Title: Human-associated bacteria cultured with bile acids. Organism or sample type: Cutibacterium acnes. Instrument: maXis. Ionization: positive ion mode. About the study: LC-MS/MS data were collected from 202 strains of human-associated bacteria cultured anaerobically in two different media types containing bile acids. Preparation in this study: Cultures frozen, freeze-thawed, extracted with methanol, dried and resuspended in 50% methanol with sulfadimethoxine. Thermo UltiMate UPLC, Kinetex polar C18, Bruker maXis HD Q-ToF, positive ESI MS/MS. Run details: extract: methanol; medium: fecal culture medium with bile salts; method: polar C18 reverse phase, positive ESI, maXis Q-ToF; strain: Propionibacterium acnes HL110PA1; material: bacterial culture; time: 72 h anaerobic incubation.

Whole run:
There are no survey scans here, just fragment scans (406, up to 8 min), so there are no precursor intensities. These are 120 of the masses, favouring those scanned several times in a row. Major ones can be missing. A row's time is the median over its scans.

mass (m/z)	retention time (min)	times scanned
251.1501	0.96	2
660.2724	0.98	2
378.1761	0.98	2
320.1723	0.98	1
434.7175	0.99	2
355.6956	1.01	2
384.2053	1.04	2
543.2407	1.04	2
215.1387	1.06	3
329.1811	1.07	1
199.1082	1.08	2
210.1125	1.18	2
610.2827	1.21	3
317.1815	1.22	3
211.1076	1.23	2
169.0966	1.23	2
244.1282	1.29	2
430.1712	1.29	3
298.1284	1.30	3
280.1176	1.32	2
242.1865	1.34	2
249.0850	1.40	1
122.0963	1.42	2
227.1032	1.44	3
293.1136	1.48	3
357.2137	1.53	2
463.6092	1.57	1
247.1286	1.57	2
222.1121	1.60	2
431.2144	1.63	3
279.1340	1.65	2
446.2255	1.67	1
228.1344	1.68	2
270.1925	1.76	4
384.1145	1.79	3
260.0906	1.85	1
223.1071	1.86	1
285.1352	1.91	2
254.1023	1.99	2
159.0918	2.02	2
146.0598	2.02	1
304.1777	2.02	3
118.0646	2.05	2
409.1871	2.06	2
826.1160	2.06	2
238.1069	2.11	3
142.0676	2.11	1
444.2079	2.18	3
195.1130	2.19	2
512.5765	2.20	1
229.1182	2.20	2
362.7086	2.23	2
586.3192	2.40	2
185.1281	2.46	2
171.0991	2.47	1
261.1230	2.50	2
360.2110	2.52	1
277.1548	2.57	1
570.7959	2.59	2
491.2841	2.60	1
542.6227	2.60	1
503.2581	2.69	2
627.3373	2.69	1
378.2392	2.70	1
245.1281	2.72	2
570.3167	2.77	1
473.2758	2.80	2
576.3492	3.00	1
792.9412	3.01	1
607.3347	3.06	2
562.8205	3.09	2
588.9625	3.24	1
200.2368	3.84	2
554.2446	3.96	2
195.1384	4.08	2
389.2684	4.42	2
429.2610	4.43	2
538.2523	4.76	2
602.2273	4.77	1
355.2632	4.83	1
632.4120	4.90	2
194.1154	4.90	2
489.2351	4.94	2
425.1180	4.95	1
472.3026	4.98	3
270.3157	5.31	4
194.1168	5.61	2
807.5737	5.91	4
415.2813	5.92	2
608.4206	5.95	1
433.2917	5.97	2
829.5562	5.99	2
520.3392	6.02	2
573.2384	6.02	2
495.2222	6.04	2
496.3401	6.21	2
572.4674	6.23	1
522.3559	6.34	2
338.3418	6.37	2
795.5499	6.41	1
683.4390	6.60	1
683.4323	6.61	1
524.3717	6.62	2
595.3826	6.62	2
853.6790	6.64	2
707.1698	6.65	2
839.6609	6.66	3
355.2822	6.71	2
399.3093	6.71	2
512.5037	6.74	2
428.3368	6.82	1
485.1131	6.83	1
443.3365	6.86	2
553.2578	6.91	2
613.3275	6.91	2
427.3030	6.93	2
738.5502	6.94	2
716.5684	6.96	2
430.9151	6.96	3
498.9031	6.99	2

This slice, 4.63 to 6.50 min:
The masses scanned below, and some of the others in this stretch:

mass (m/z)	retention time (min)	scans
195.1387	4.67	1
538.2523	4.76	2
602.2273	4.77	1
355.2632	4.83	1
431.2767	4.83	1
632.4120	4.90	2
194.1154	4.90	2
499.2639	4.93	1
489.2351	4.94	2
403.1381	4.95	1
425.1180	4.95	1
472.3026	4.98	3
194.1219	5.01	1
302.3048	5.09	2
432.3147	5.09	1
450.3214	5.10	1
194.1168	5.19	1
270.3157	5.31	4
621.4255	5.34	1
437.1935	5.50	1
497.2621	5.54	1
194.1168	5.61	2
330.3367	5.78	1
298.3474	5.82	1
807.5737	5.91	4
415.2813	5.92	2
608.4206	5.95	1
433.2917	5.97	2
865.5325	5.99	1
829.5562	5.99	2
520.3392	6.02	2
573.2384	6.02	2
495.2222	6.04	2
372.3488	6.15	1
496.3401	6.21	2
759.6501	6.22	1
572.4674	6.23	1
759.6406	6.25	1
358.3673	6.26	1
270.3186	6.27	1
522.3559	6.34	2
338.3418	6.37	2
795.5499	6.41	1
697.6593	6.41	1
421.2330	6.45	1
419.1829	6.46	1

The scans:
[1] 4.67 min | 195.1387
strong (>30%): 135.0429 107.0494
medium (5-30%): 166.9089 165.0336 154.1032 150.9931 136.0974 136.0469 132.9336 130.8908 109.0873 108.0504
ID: Best ion formula, uncertain: C12H19O2+. A better scan would help confirm this. Much of the strong signal is not assigned to this ion.

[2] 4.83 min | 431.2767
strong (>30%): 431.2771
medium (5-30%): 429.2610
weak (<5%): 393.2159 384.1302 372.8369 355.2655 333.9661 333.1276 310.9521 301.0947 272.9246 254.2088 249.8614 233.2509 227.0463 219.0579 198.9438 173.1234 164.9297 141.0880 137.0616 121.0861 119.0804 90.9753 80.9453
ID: Best ion formula, uncertain: C24H40NaO5+.

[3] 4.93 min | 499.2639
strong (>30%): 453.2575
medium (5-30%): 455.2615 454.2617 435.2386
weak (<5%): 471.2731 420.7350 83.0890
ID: Best ion formula, uncertain: C27H40NaO7+. A better scan would help confirm this.

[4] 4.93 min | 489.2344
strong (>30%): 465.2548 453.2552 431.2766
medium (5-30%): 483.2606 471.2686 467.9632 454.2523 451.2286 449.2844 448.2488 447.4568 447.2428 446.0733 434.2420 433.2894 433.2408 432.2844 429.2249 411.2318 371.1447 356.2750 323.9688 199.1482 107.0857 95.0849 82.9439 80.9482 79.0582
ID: Low-mass fragments fit 107.0857 C8H11+, 95.0849 C7H11+. Formula: undetermined. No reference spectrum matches.

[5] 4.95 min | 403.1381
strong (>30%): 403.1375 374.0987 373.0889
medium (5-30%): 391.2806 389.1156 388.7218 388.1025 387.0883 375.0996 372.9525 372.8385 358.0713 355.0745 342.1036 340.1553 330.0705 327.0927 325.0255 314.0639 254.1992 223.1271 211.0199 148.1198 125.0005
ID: C21H23O8+; most likely C21H22O8 as [M+H]+. No structure assigned.

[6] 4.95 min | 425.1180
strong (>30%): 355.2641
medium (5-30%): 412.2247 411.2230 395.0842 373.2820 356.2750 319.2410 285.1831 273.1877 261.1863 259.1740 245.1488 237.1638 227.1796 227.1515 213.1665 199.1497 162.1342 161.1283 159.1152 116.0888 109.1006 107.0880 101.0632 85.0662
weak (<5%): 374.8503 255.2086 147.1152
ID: Comes out with scan 5, and together they fit one molecule, C21H22O8, as [M+H]+ there and [M+Na]+ here. So this ion is probably C21H22NaO8+.

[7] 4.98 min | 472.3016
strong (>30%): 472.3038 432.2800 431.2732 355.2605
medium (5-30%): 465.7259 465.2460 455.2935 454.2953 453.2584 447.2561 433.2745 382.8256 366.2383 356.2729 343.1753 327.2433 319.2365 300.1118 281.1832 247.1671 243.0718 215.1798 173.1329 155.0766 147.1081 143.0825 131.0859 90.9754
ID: Best ion formula, uncertain: C26H43NNaO5+. A better scan would help confirm this.

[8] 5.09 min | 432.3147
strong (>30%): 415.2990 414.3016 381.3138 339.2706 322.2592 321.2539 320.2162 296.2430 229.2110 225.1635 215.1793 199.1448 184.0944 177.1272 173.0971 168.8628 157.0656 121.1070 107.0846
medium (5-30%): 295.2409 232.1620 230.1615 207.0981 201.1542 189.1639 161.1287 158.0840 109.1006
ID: Low-mass fragments fit 109.1006 C8H13+, 107.0846 C8H11+. Formula: undetermined. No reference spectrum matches.

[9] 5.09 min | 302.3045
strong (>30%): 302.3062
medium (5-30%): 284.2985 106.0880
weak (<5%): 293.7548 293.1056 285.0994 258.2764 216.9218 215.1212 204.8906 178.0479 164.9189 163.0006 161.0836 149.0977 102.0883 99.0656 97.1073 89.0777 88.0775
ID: Best ion formula, uncertain: C18H40NO2+.

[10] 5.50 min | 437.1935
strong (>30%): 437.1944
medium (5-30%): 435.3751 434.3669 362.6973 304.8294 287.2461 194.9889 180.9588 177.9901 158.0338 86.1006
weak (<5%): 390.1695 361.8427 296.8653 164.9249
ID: Best ion formula, uncertain: C24H30NaO6+. A better scan would help confirm this.

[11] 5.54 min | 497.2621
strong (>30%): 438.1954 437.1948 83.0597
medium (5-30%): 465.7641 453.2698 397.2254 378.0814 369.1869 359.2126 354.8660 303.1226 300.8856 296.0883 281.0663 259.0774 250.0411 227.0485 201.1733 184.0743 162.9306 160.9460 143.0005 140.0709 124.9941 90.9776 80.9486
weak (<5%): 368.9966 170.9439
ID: Low-mass fragments fit 140.0709 C7H10NO2+, 83.0597 C4H7N2+. Formula: undetermined. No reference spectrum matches.

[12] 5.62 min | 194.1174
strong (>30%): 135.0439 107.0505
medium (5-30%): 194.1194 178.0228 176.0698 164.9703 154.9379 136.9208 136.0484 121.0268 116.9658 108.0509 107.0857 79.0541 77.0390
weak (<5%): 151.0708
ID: The ion is C11H16NO2+. A better scan would help confirm this.

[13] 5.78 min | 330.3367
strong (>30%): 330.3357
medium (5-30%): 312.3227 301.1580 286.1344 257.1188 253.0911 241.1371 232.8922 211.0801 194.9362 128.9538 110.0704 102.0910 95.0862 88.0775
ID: Best ion formula, uncertain: C20H44NO2+.

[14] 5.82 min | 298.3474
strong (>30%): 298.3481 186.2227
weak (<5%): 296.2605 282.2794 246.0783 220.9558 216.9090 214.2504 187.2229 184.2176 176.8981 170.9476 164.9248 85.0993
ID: The ion is C20H44N+. A better scan would help confirm this.

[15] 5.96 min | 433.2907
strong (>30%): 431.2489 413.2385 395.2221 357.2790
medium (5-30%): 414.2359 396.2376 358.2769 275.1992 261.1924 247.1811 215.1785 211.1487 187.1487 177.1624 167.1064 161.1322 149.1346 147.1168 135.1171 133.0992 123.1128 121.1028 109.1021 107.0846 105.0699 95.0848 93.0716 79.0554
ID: Best ion formula, uncertain: C24H42NaO5+. This ion alone may not settle the call. Much of the strong signal is not assigned to this ion.

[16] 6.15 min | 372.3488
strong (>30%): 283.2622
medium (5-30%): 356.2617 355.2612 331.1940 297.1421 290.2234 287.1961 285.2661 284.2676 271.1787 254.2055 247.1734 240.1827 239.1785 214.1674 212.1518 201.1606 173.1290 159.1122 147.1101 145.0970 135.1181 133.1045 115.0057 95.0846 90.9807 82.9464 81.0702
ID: Best ion formula, uncertain: C22H46NO3+. Estimated probability 0.54.
Assigned peaks:
81.0702 C6H9+
95.0846 C7H11+
283.2622 C18H35O2+ loss of C4H11NO

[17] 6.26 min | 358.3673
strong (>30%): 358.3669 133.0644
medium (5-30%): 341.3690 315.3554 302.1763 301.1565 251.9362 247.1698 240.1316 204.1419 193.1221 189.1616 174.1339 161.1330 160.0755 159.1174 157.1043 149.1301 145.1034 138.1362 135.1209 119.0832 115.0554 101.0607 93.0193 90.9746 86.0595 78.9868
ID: The ion is C22H48NO2+. A better scan would help confirm this. Much of the strong signal is not assigned to this ion.

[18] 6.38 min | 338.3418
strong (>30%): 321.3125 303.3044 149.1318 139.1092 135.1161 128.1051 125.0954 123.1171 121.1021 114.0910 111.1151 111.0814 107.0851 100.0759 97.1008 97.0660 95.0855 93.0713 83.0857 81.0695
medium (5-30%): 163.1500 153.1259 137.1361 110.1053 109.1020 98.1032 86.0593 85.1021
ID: C22H44NO+; most likely C22H43NO as [M+H]+. No structure assigned. Estimated probability 0.96.
Assigned peaks:
81.0695 C6H9+
83.0857 C6H11+
85.1021 C6H13+
86.0593 C4H8NO+
95.0855 C7H11+
97.1008 C7H13+
100.0759 C5H10NO+
107.0851 C8H11+
109.1020 C8H13+
114.0910 C6H12NO+
123.1171 C9H15+
125.0954 C8H13O+
135.1161 C10H15+
149.1318 C11H17+
303.3044 C22H39+ loss of H2O + NH3

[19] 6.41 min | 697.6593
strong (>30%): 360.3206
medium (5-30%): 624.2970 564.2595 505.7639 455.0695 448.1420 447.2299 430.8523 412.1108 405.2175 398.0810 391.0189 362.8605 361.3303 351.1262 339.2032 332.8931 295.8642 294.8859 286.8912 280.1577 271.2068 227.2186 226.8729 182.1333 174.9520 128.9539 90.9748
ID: Appears at about the same time as scan 18, and the two masses fit one molecule, C22H43NO, as [M+H]+ there and [2M+Na]+ here. The ion is then C44H86N2NaO2+.

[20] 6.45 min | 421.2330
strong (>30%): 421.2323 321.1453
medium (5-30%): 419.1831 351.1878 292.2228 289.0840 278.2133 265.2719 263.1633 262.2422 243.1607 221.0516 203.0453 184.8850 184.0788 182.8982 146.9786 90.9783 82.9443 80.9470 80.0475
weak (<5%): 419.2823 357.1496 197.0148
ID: Tentatively Tri(butoxyethyl)phosphate, CCCCOCCOP(=O)(OCCOCCCC)OCCOCCCC (C18H39O7P, [M+Na]+).

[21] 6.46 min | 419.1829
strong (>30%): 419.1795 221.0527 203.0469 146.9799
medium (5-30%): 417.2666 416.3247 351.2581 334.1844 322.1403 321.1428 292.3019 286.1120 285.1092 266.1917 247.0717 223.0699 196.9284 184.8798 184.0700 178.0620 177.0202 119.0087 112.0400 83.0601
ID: Low-mass fragments fit 112.0400 C5H6NO2+, 83.0601 C4H7N2+. Formula: undetermined. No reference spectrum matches.

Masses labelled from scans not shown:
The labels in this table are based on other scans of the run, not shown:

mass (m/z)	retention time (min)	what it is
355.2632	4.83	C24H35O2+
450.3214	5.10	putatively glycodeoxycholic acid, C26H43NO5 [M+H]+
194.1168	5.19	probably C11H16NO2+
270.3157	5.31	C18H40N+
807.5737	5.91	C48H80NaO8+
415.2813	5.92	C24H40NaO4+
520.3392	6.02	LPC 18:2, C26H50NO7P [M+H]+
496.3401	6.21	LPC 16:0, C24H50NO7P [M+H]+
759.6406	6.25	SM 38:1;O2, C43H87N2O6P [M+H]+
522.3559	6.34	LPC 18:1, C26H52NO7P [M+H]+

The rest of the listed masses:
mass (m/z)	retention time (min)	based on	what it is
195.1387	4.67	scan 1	tentatively C12H19O2+ (the spectrum may be mixed)
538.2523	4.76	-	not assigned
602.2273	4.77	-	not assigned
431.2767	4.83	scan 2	tentatively C24H40NaO5+
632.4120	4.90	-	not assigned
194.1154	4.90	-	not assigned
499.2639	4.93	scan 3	tentatively C27H40NaO7+
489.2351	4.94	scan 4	not assigned
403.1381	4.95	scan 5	probably C21H22O8 [M+H]+
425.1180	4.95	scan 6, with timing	probably [M+Na]+ of the molecule that gives 403.1381 (C21H22O8)
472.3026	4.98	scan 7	tentatively C26H43NNaO5+
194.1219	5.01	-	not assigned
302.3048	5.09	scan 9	tentatively C18H40NO2+
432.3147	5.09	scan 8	not assigned
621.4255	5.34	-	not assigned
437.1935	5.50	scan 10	tentatively C24H30NaO6+
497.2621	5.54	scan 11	not assigned
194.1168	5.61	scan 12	probably C11H16NO2+
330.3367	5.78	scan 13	tentatively C20H44NO2+
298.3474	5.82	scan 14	probably C20H44N+
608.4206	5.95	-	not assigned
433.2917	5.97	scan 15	tentatively C24H42NaO5+ (the spectrum may be mixed)
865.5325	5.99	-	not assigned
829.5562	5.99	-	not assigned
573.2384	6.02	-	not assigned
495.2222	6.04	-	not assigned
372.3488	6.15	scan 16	tentatively C22H46NO3+
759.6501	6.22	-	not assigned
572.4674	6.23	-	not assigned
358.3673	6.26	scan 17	probably C22H48NO2+ (the spectrum may be mixed)
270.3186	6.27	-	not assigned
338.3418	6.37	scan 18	probably C22H43NO [M+H]+
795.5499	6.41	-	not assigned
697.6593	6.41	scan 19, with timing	probably [2M+Na]+ of the molecule that gives 338.3418 (C22H43NO)
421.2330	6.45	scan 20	tentatively Tri(butoxyethyl)phosphate, C18H39O7P [M+Na]+, usually a lab contaminant
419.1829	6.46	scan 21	not assigned

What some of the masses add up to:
- At 4.95 min, 2 masses probably come from one molecule, C21H22O8: 403.1381 [M+H]+ and 425.1180 [M+Na]+.
- At 6.37 min, 2 masses probably come from one molecule, C22H43NO: 338.3418 [M+H]+ and 697.6593 [2M+Na]+.